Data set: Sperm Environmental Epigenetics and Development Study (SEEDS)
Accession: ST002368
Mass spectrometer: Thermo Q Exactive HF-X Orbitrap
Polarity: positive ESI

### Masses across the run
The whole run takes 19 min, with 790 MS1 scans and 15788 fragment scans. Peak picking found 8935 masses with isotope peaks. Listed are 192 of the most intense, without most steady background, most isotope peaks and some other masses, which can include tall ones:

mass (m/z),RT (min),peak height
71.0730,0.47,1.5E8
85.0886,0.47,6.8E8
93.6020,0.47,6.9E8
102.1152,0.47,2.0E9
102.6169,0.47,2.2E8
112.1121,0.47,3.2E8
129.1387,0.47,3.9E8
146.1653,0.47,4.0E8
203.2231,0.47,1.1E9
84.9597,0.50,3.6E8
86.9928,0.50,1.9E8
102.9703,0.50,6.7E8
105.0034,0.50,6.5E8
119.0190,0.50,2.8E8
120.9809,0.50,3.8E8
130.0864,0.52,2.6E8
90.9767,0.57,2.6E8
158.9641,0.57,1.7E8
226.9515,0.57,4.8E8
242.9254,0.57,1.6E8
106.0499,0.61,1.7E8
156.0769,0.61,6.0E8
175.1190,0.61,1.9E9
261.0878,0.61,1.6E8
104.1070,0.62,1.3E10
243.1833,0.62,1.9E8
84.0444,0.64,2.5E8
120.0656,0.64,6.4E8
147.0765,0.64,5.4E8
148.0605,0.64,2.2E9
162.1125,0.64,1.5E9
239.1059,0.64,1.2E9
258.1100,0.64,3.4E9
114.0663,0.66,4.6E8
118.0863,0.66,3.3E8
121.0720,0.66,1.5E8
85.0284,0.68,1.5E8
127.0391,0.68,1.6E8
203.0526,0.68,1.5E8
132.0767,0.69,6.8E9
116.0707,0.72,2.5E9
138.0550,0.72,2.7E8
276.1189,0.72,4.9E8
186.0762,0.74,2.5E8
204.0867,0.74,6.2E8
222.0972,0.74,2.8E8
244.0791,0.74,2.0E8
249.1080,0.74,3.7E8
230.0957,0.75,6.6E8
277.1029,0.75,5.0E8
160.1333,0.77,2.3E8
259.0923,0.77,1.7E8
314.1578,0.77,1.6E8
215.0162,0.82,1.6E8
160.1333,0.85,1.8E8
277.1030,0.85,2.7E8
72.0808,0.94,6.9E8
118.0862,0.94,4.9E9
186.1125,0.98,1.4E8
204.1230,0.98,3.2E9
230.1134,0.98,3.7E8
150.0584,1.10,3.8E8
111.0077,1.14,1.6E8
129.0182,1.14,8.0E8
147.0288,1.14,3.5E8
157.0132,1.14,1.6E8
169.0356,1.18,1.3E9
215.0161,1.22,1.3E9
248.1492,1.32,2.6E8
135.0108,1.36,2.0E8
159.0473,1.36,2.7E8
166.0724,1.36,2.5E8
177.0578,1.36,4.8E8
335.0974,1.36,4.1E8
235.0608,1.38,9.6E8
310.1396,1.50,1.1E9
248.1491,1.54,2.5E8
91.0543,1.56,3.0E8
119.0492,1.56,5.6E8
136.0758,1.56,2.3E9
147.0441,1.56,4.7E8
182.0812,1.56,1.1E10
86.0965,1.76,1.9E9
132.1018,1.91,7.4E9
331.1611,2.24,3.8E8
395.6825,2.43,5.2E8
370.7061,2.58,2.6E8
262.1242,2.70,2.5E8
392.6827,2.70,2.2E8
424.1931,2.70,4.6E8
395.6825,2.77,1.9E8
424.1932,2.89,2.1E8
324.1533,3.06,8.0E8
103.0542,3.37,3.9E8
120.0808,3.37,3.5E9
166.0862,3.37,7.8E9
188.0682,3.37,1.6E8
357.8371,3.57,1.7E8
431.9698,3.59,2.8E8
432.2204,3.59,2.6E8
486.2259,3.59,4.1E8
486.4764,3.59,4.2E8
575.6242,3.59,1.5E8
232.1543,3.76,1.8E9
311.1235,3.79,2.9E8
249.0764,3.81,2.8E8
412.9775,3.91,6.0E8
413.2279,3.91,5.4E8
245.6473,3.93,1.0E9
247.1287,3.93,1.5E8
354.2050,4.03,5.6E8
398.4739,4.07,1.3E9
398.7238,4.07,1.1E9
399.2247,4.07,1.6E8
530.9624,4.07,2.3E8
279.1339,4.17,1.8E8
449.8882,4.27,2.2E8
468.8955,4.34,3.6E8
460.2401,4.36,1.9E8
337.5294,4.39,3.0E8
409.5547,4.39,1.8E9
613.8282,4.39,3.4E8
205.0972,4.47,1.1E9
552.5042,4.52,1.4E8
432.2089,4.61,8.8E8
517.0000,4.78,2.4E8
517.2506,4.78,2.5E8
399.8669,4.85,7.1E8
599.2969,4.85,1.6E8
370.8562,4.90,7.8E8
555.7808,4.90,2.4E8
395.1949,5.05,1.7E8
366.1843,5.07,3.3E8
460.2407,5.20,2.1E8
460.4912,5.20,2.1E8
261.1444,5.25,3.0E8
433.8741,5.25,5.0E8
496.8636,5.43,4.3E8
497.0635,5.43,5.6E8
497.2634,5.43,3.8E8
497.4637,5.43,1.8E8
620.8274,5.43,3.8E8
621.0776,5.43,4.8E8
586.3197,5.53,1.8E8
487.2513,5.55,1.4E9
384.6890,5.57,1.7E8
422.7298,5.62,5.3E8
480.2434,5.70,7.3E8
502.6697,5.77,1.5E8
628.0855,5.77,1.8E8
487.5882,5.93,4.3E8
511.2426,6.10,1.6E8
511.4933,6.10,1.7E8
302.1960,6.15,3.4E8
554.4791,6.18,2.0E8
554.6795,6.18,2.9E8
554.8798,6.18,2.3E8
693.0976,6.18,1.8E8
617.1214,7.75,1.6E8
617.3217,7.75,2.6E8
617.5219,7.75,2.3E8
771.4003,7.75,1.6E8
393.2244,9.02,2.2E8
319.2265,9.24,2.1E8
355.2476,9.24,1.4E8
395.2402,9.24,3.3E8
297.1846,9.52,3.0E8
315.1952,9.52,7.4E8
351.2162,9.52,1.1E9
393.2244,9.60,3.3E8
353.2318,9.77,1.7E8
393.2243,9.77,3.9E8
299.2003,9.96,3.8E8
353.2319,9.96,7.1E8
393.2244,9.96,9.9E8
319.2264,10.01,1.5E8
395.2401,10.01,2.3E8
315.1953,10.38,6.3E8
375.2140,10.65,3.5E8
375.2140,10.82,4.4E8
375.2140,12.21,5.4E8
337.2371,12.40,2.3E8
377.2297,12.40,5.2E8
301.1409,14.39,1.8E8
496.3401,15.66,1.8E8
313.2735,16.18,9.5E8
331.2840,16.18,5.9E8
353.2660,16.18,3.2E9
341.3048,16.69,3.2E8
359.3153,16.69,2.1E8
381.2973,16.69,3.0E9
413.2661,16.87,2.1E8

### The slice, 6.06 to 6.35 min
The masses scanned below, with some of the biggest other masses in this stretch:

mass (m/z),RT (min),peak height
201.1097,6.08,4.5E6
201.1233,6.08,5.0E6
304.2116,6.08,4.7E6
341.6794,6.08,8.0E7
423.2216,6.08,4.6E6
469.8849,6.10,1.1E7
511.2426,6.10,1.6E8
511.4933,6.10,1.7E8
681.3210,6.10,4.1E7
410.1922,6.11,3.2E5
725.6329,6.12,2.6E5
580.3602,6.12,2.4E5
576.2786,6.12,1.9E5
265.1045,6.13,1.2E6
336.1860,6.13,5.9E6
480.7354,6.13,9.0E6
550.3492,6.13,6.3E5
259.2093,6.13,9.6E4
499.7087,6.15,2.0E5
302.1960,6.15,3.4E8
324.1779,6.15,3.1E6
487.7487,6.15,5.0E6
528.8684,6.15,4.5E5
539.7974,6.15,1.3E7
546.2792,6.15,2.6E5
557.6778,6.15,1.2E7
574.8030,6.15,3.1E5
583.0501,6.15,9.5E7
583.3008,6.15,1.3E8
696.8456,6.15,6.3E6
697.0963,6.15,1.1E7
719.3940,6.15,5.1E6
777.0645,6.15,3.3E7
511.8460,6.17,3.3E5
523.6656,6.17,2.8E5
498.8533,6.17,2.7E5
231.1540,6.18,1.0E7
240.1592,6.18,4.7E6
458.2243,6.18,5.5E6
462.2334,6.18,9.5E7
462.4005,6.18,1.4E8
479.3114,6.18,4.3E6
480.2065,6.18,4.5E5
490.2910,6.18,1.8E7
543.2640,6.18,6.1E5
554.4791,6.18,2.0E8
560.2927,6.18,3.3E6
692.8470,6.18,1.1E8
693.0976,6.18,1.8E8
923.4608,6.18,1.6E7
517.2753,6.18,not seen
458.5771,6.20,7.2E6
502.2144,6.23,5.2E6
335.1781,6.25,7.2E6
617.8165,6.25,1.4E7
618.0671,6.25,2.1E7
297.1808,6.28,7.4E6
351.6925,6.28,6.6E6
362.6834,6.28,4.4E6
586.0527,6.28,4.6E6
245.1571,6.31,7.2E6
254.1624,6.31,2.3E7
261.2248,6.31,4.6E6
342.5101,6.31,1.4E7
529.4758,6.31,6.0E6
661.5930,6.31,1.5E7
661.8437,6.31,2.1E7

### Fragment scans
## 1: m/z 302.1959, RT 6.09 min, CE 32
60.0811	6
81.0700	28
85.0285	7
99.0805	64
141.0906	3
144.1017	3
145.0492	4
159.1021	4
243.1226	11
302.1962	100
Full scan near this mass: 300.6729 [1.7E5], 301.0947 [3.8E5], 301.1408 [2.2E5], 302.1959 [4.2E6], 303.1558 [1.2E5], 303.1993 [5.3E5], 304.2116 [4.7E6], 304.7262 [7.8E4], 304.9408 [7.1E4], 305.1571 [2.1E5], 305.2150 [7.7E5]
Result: Ion formula C15H28NO5+; adduct and structure open. Estimated probability 1.00.
Peak assignments:
  302.1962 = C15H28NO5+ precursor
  243.1226 = C12H19O5+ (C3H9N lost)
  159.1021 = C8H15O3+
  145.0492 = C6H9O4+
  141.0906 = C8H13O2+
  99.0805 = C6H11O+
  85.0285 = C4H5O2+
  81.0700 = C6H9+
  60.0811 = C3H10N+

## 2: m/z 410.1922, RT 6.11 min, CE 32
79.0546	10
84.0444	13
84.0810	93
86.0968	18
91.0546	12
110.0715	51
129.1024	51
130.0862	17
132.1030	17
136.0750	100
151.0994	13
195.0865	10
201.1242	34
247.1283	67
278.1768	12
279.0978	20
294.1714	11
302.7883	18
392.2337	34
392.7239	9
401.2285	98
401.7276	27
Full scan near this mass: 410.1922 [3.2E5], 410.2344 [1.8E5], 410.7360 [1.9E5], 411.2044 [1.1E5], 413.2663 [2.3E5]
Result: Likely formula C19H27N3O7 ([M+H]+, ion C19H28N3O7+). This scan alone may not settle the call. Estimated probability 0.93. The spectrum may be mixed.
Peak assignments:
  279.0978 = C13H15N2O5+
  247.1283 = C10H19N2O5+
  201.1242 = C9H17N2O3+
  195.0865 = C7H15O6+
  151.0994 = C9H13NO+•
  136.0750 = C8H10NO+
  132.1030 = C6H14NO2+
  130.0862 = C6H12NO2+
  129.1024 = C6H13N2O+
  110.0715 = C5H8N3+
  91.0546 = C7H7+
  86.0968 = C5H12N+
  84.0810 = C5H10N+
  84.0444 = C4H6NO+
  79.0546 = C6H7+

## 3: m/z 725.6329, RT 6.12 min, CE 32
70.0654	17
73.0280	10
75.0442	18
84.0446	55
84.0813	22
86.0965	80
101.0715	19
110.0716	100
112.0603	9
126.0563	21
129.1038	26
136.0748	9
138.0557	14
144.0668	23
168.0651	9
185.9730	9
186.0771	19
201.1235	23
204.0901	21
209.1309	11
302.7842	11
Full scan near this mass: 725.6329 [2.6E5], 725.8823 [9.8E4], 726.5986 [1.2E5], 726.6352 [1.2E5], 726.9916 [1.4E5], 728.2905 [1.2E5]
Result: Fragments with one fitting formula: 138.0557 C7H8NO2+, 110.0716 C5H8N3+, 101.0715 C4H9N2O+, 86.0965 C5H12N+, 84.0813 C5H10N+, 84.0446 C4H6NO+, 75.0442 C3H7O2+, 73.0280 C3H5O2+, 70.0654 C4H8N+.

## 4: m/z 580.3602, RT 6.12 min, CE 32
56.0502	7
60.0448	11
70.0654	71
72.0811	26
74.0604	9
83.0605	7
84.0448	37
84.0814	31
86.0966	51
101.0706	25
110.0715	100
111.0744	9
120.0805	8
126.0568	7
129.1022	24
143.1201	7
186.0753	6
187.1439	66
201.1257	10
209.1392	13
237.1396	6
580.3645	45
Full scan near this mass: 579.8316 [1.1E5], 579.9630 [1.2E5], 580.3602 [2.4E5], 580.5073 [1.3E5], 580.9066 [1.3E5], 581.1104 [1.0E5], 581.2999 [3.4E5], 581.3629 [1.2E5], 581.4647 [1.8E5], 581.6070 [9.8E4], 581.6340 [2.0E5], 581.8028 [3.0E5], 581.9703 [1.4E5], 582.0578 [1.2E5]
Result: Tentative composition C28H55NO9P+. The call may need more than this one scan. Estimated probability 0.69. The spectrum may be mixed.
Peak assignments:
  580.3645 = C28H55NO9P+ precursor
  209.1392 = C9H21O5+
  186.0753 = C8H12NO4+
  120.0805 = C8H10N+
  86.0966 = C5H12N+
  84.0814 = C5H10N+
  84.0448 = C4H6NO+
  74.0604 = C3H8NO+
  72.0811 = C4H10N+
  70.0654 = C4H8N+
  60.0448 = C2H6NO+
  56.0502 = C3H6N+

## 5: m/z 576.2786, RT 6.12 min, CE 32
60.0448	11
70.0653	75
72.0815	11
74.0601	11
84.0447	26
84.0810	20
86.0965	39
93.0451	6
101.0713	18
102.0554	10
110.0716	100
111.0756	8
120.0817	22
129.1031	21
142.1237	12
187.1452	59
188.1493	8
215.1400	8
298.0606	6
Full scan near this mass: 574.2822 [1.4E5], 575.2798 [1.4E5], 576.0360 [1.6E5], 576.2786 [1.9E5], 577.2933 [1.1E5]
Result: Fragments with one fitting formula: 110.0716 C5H8N3+, 102.0554 C4H8NO2+, 101.0713 C4H9N2O+, 93.0451 C5H5N2+, 86.0965 C5H12N+, 84.0810 C5H10N+, 84.0447 C4H6NO+, 74.0601 C3H8NO+, 70.0653 C4H8N+, 60.0448 C2H6NO+.

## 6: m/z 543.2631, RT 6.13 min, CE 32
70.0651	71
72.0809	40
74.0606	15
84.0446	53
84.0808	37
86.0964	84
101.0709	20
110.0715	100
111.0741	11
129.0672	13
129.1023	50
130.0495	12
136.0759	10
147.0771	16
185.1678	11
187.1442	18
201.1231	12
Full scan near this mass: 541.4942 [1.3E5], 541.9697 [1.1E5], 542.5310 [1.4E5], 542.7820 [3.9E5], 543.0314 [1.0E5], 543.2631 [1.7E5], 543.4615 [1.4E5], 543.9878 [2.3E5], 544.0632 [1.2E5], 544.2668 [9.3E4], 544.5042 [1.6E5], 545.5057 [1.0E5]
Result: Fragments with one fitting formula: 147.0771 C5H11N2O3+, 136.0759 C8H10NO+, 130.0495 C5H8NO3+, 129.1023 C6H13N2O+, 110.0715 C5H8N3+, 101.0709 C4H9N2O+, 86.0964 C5H12N+, 84.0808 C5H10N+, 84.0446 C4H6NO+, 74.0606 C3H8NO+, 72.0809 C4H10N+, 70.0651 C4H8N+. The spectrum may be mixed.

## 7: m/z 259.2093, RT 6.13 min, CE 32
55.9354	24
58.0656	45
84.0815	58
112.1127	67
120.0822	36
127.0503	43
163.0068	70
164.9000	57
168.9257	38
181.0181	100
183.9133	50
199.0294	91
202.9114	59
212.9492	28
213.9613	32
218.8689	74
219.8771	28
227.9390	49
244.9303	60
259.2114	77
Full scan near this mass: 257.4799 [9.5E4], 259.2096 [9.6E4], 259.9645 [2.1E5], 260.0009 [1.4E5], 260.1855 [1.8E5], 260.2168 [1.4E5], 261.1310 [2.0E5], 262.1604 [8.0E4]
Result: Fragments with one fitting formula: 58.0656 C3H8N+.

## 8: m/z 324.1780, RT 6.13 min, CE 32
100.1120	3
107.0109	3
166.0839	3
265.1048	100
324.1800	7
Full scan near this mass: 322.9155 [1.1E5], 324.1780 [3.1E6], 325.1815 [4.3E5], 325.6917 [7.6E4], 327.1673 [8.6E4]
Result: Likely the lipid CAR 8:1;O (C15H27NO5, [M+Na]+). Estimated probability 0.79.
Peak assignments:
  324.1800 = C15H27NNaO5+ precursor
  265.1048 = C12H18NaO5+ (C3H9N lost)

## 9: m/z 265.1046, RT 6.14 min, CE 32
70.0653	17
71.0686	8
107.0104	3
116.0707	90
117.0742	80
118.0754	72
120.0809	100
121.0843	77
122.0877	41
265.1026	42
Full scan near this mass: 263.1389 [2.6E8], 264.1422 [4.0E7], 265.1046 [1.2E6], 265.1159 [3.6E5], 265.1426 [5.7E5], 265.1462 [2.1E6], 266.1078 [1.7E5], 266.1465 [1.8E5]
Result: Appears at about the same time as scan 8, which has this ion among its fragments, so it may be a piece broken off in the ion source. Going by this scan only: Fragments with one fitting formula: 120.0809 C8H10N+, 116.0707 C5H10NO2+, 70.0653 C4H8N+. The spectrum may be mixed.

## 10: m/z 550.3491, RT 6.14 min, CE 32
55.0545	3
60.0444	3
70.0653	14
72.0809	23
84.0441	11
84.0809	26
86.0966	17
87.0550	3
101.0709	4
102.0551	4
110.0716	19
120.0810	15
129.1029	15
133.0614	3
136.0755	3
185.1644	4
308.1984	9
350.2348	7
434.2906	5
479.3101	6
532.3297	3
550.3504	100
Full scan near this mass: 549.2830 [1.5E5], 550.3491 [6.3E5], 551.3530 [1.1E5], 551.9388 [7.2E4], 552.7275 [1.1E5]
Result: Formula candidates: C29H48N3O7+, score 0.56. If right, neutral C29H47N3O7, [M+H]+. If C29H48N3O7+: assigned product ions: 434.2906 C25H40NO5+, 185.1644 C10H21N2O+, 136.0755 C8H10NO+, 133.0614 C4H9N2O3+, 129.1029 C6H13N2O+, 120.0810 C8H10N+, 110.0716 C5H8N3+, 102.0551 C4H8NO2+, 101.0709 C4H9N2O+, 87.0550 C3H7N2O+, 86.0966 C5H12N+, 84.0809 C5H10N+, 84.0441 C4H6NO+, 72.0809 C4H10N+, 70.0653 C4H8N+, 60.0444 C2H6NO+, 55.0545 C4H7+.

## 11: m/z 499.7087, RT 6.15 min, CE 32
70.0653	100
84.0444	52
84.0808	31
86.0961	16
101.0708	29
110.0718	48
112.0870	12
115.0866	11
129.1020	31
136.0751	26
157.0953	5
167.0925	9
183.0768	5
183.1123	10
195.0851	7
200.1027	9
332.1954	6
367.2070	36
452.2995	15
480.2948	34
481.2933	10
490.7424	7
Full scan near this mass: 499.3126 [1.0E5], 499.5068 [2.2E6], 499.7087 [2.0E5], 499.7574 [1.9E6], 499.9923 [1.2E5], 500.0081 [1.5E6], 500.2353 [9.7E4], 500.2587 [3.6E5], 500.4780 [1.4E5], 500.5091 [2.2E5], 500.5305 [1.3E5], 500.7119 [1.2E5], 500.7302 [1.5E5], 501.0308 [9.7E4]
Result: Fragments with one fitting formula: 167.0925 C7H11N4O+, 129.1020 C6H13N2O+, 115.0866 C5H11N2O+, 112.0870 C5H10N3+, 101.0708 C4H9N2O+, 86.0961 C5H12N+, 84.0808 C5H10N+, 84.0444 C4H6NO+, 70.0653 C4H8N+. The spectrum may be mixed.

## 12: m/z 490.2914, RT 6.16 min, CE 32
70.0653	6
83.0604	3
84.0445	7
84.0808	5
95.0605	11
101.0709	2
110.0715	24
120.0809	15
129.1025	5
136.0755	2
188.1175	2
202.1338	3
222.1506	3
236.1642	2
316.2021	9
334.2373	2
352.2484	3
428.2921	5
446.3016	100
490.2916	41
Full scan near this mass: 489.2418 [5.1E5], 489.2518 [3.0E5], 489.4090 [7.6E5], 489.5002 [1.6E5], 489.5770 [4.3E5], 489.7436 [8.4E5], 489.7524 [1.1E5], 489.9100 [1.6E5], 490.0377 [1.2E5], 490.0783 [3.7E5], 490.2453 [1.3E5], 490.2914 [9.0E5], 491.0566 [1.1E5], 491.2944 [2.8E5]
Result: Tentative composition C26H40N3O6+. Estimated probability 0.85. The spectrum may be mixed.
Peak assignments:
  490.2916 = C26H40N3O6+ precursor
  446.3016 = C25H40N3O4+ (CO2 lost)
  428.2921 = C25H38N3O3+ (CH2O3 lost)
  316.2021 = C18H26N3O2+
  129.1025 = C6H13N2O+
  120.0809 = C8H10N+
  110.0715 = C5H8N3+
  95.0605 = C5H7N2+
  84.0808 = C5H10N+
  84.0445 = C4H6NO+
  70.0653 = C4H8N+

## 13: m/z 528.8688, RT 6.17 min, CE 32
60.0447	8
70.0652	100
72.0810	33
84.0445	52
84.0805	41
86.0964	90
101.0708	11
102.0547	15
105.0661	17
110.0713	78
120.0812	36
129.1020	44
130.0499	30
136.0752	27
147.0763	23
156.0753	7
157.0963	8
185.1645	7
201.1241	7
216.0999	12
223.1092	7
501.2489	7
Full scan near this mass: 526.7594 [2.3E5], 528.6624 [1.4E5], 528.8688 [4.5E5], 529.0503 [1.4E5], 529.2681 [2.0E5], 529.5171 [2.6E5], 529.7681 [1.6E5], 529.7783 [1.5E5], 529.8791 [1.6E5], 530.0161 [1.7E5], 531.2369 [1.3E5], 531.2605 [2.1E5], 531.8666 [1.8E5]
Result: Fragments with one fitting formula: 147.0763 C5H11N2O3+, 130.0499 C5H8NO3+, 129.1020 C6H13N2O+, 120.0812 C8H10N+, 110.0713 C5H8N3+, 105.0661 C3H9N2O2+, 102.0547 C4H8NO2+, 101.0708 C4H9N2O+, 86.0964 C5H12N+, 84.0805 C5H10N+, 84.0445 C4H6NO+, 72.0810 C4H10N+, 70.0652 C4H8N+, 60.0447 C2H6NO+. The spectrum may be mixed.

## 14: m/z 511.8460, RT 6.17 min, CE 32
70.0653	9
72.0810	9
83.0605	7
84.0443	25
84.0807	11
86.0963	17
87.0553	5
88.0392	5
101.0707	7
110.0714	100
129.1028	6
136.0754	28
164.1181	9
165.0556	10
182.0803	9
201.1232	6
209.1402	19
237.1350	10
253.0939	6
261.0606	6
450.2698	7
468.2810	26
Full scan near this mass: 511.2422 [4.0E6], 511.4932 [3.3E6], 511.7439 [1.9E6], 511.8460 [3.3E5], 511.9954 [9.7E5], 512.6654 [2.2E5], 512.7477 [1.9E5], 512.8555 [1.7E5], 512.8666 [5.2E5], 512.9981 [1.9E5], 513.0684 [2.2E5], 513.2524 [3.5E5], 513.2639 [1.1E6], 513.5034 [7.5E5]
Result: Fragments with one fitting formula: 164.1181 C9H14N3+, 136.0754 C8H10NO+, 129.1028 C6H13N2O+, 110.0714 C5H8N3+, 101.0707 C4H9N2O+, 86.0963 C5H12N+, 84.0807 C5H10N+, 84.0443 C4H6NO+, 83.0605 C4H7N2+, 72.0810 C4H10N+, 70.0653 C4H8N+. The spectrum may be mixed.

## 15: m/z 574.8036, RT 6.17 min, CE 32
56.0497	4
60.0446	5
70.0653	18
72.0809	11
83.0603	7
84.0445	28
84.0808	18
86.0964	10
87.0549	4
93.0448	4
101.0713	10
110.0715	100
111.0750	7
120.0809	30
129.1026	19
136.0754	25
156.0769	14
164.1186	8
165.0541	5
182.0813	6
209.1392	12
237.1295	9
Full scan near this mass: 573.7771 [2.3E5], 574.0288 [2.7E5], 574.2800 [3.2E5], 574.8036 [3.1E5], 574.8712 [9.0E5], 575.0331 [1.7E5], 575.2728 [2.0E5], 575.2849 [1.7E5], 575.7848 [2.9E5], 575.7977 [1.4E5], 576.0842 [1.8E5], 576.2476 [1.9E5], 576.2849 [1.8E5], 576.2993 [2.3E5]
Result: Fragments with one fitting formula: 164.1186 C9H14N3+, 156.0769 C6H10N3O2+, 136.0754 C8H10NO+, 129.1026 C6H13N2O+, 120.0809 C8H10N+, 110.0715 C5H8N3+, 101.0713 C4H9N2O+, 86.0964 C5H12N+, 84.0808 C5H10N+, 84.0445 C4H6NO+, 83.0603 C4H7N2+, 72.0809 C4H10N+, 70.0653 C4H8N+. The spectrum may be mixed.

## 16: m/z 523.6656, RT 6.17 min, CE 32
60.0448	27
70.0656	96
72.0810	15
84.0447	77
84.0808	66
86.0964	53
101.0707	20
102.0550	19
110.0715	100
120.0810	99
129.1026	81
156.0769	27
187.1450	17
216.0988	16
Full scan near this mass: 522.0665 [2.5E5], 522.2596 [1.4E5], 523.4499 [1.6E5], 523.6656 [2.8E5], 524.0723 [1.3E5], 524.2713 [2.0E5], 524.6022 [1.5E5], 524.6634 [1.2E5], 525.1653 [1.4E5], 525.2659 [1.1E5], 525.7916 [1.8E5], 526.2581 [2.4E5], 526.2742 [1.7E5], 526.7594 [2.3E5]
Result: Fragments with one fitting formula: 156.0769 C6H10N3O2+, 129.1026 C6H13N2O+, 120.0810 C8H10N+, 110.0715 C5H8N3+, 102.0550 C4H8NO2+, 101.0707 C4H9N2O+, 86.0964 C5H12N+, 84.0808 C5H10N+, 84.0447 C4H6NO+, 72.0810 C4H10N+, 70.0656 C4H8N+, 60.0448 C2H6NO+. The spectrum may be mixed.

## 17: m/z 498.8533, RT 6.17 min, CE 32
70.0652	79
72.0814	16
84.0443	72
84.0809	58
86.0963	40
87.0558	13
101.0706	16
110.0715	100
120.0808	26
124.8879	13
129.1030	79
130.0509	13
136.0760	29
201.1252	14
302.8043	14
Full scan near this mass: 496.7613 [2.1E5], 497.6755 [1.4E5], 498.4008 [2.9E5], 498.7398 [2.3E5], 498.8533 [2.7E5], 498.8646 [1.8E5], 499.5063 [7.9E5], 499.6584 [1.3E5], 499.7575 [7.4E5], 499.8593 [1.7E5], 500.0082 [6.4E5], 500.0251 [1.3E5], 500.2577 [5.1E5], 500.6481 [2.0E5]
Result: Fragments with one fitting formula: 136.0760 C8H10NO+, 120.0808 C8H10N+, 110.0715 C5H8N3+, 101.0706 C4H9N2O+, 87.0558 C3H7N2O+, 86.0963 C5H12N+, 84.0809 C5H10N+, 84.0443 C4H6NO+, 72.0814 C4H10N+, 70.0652 C4H8N+. The spectrum may be mixed.

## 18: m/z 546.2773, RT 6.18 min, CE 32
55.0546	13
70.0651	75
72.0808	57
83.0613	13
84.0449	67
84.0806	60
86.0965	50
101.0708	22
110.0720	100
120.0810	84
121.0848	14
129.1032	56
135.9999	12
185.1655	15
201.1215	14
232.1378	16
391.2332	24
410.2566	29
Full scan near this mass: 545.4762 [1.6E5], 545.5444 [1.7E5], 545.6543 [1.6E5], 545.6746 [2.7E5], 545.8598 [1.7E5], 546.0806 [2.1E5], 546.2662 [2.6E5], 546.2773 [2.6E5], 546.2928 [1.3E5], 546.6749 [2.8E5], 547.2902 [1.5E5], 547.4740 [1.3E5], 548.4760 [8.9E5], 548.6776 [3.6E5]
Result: Tentative composition C23H40N5O10+. The call may need more than this one scan. Estimated probability 0.63. The spectrum may be mixed.
Peak assignments:
  185.1655 = C10H21N2O+
  129.1032 = C6H13N2O+
  120.0810 = C8H10N+
  110.0720 = C5H8N3+
  101.0708 = C4H9N2O+
  86.0965 = C5H12N+
  84.0806 = C5H10N+
  84.0449 = C4H6NO+
  83.0613 = C4H7N2+
  72.0808 = C4H10N+
  70.0651 = C4H8N+
  55.0546 = C4H7+

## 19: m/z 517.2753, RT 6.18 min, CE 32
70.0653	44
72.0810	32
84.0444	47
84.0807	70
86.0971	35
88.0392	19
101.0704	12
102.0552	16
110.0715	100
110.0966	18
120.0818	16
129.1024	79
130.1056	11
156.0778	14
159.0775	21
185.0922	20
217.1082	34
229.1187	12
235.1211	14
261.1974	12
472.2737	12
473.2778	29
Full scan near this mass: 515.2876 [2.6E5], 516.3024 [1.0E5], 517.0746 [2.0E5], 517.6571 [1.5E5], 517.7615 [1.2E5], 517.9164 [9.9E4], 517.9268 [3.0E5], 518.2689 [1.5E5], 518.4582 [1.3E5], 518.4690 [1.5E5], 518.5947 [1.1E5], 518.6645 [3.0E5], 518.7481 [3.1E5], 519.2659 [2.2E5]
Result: Fragments with one fitting formula: 129.1024 C6H13N2O+, 110.0966 C7H12N+, 110.0715 C5H8N3+, 102.0552 C4H8NO2+, 101.0704 C4H9N2O+, 88.0392 C3H6NO2+, 84.0807 C5H10N+, 84.0444 C4H6NO+, 72.0810 C4H10N+, 70.0653 C4H8N+.

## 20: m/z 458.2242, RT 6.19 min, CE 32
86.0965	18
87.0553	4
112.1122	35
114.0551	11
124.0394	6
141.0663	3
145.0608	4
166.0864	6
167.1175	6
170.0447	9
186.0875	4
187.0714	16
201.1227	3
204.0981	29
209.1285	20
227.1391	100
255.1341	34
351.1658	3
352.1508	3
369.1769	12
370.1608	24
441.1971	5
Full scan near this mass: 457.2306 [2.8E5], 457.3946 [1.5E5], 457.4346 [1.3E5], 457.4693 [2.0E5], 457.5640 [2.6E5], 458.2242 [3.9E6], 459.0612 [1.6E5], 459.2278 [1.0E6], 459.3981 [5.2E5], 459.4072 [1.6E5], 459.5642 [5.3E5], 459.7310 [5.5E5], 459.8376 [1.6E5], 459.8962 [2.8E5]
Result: Likely formula C19H31N5O8 ([M+H]+, ion C19H32N5O8+). Estimated probability 0.81.
Peak assignments:
  441.1971 = C19H29N4O8+ (NH3 lost)
  370.1608 = C16H24N3O7+ (C3H8N2O lost)
  369.1769 = C16H25N4O6+ (C3H7NO2 lost)
  255.1341 = C12H19N2O4+
  227.1391 = C11H19N2O3+
  209.1285 = C11H17N2O2+
  204.0981 = C7H14N3O4+
  187.0714 = C7H11N2O4+
  186.0875 = C7H12N3O3+
  170.0447 = C7H8NO4+
  167.1175 = C9H15N2O+
  166.0864 = C9H12NO2+
  124.0394 = C6H6NO2+
  114.0551 = C5H8NO2+
  112.1122 = C7H14N+
  87.0553 = C3H7N2O+
  86.0965 = C5H12N+

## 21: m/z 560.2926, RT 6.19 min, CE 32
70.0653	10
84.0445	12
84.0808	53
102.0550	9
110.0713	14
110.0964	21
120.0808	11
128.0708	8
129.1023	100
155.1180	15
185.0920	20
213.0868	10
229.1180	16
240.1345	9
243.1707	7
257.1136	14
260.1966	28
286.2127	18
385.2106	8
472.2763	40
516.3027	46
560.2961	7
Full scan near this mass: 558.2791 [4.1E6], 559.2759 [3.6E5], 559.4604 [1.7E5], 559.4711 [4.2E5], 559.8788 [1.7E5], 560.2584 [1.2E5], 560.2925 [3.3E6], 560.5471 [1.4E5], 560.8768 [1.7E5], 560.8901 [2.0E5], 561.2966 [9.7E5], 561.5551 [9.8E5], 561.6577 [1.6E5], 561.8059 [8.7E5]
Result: Likely formula C24H41N5O10 ([M+H]+, ion C24H42N5O10+). This scan alone may not settle the call. Estimated probability 0.88.
Peak assignments:
  560.2961 = C24H42N5O10+ precursor
  516.3027 = C23H42N5O8+ (CO2 lost)
  472.2763 = C21H38N5O7+ (C3H4O3 lost)
  286.2127 = C14H28N3O3+
  260.1966 = C12H26N3O3+
  257.1136 = C11H17N2O5+
  243.1707 = C12H23N2O3+
  240.1345 = C11H18N3O3+
  229.1180 = C10H17N2O4+
  213.0868 = C9H13N2O4+
  185.0920 = C8H13N2O3+
  155.1180 = C8H15N2O+
  129.1023 = C6H13N2O+
  128.0708 = C6H10NO2+
  120.0808 = C8H10N+
  110.0964 = C7H12N+
  110.0713 = C5H8N3+
  102.0550 = C4H8NO2+
  84.0808 = C5H10N+
  84.0445 = C4H6NO+
  70.0653 = C4H8N+

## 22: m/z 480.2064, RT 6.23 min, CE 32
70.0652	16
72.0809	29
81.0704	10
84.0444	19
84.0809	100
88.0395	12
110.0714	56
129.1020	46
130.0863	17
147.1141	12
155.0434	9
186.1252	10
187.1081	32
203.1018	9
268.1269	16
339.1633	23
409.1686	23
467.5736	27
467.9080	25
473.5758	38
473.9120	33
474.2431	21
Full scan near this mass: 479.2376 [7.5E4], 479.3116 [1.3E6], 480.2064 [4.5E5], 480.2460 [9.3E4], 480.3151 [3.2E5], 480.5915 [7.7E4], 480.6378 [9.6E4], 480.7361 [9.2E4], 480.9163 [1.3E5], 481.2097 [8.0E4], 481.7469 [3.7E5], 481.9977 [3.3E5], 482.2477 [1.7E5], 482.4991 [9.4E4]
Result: Appears at about the same time as scan 20, and together they fit one molecule, C19H31N5O8, as [M+H]+ there and [M+Na]+ here. The ion is then C19H31N5NaO8+.
Peak assignments:
  409.1686 = C16H26N4NaO7+ (C3H5NO lost)
  339.1633 = C13H24N4NaO5+
  268.1269 = C10H19N3NaO4+
  187.1081 = C8H15N2O3+
  186.1252 = C11H17NNa+
  155.0434 = C4H8N2NaO3+
  130.0863 = C6H12NO2+
  129.1020 = C6H13N2O+
  110.0714 = C5H8N3+
  88.0395 = C3H6NO2+
  84.0809 = C5H10N+
  84.0444 = C4H6NO+
  81.0704 = C6H9+
  72.0809 = C4H10N+
  70.0652 = C4H8N+

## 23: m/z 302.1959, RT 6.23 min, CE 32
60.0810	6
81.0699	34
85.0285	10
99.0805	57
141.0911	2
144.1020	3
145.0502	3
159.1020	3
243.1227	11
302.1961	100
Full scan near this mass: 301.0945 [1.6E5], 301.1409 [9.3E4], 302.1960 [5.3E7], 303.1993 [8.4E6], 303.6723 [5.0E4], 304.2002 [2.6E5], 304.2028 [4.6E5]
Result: Elutes with scan 8, and together they fit one molecule, C15H27NO5, as [M+Na]+ there and [M+H]+ here. So this ion is probably C15H28NO5+.
Peak assignments:
  302.1961 = C15H28NO5+ precursor
  243.1227 = C12H19O5+ (C3H9N lost)
  159.1020 = C8H15O3+
  145.0502 = C6H9O4+
  144.1020 = C7H14NO2+
  99.0805 = C6H11O+
  85.0285 = C4H5O2+
  81.0699 = C6H9+
  60.0810 = C3H10N+
Ranked candidates for C15H27NO5 [M+H]+:
  12% CC1CCCC(CC(=O)OC(CC(=O)[O-])C[N+](C)(C)C)O1 (in silico)
  3% CCC1CCC(CC(=O)OC(CC(=O)[O-])C[N+](C)(C)C)O1 (in silico)
  85% not listed

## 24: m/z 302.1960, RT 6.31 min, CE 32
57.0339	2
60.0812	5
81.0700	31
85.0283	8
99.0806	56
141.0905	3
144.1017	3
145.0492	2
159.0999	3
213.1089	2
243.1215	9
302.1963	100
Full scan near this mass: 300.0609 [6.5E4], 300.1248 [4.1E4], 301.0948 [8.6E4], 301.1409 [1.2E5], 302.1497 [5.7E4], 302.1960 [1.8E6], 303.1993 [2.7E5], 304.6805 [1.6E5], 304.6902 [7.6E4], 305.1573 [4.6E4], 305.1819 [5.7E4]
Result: Appears at about the same time as scan 8, and the two masses fit one molecule, C15H27NO5, as [M+Na]+ there and [M+H]+ here. So this ion is probably C15H28NO5+.
Peak assignments:
  302.1963 = C15H28NO5+ precursor
  145.0492 = C6H9O4+
  144.1017 = C7H14NO2+
  141.0905 = C8H13O2+
  99.0806 = C6H11O+
  85.0283 = C4H5O2+
  81.0700 = C6H9+
  60.0812 = C3H10N+

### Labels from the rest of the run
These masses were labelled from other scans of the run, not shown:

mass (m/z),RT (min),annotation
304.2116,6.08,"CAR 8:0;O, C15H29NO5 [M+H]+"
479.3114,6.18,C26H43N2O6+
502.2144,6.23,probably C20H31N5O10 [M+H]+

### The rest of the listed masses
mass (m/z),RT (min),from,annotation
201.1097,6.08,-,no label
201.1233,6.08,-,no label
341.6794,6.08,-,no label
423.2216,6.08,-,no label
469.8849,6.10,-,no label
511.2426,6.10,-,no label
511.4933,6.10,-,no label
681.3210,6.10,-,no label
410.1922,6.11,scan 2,probably C19H27N3O7 [M+H]+ (the spectrum may be mixed)
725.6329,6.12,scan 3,no label
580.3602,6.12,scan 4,tentatively C28H55NO9P+ (the spectrum may be mixed)
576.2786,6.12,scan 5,no label
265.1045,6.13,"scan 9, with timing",probably an in-source fragment of the molecule that gives 324.1779 (likely CAR 8:1;O)
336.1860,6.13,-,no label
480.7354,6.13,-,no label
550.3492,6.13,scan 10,no label
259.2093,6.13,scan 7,no label
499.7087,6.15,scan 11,no label
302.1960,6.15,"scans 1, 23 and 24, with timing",probably [M+H]+ of the molecule that gives 324.1779 (likely CAR 8:1;O)
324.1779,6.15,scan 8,"likely CAR 8:1;O, C15H27NO5 [M+Na]+"
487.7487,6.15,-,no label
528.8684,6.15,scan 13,no label
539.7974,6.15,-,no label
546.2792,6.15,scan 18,tentatively C23H40N5O10+ (the spectrum may be mixed)
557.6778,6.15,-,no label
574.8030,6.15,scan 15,no label
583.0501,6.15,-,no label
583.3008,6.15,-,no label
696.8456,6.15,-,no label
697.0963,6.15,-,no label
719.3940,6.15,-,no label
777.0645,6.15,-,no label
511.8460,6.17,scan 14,no label
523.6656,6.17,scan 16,no label
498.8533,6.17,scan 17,no label
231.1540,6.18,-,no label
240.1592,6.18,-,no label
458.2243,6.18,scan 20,probably C19H31N5O8 [M+H]+
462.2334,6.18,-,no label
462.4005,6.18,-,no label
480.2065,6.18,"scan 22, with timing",probably [M+Na]+ of the molecule that gives 458.2243 (C19H31N5O8)
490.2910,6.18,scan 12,tentatively C26H40N3O6+ (the spectrum may be mixed)
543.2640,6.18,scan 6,no label
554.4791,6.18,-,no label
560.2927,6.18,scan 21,probably C24H41N5O10 [M+H]+
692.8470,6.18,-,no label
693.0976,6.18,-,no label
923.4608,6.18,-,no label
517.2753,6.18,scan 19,no label
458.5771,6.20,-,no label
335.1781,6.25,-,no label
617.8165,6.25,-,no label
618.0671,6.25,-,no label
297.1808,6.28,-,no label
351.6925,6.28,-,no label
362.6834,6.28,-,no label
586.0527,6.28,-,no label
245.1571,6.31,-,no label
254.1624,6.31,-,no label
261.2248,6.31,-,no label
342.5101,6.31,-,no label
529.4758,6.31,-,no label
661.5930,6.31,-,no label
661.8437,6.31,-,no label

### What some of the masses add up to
- At 6.15 min, 3 masses probably come from one molecule, likely CAR 8:1;O (C15H27NO5): 324.1779 [M+Na]+, 302.1960 [M+H]+ and 265.1045 fragment.
- At 6.18 min, 2 masses probably come from one molecule, C19H31N5O8: 458.2243 [M+H]+ and 480.2065 [M+Na]+.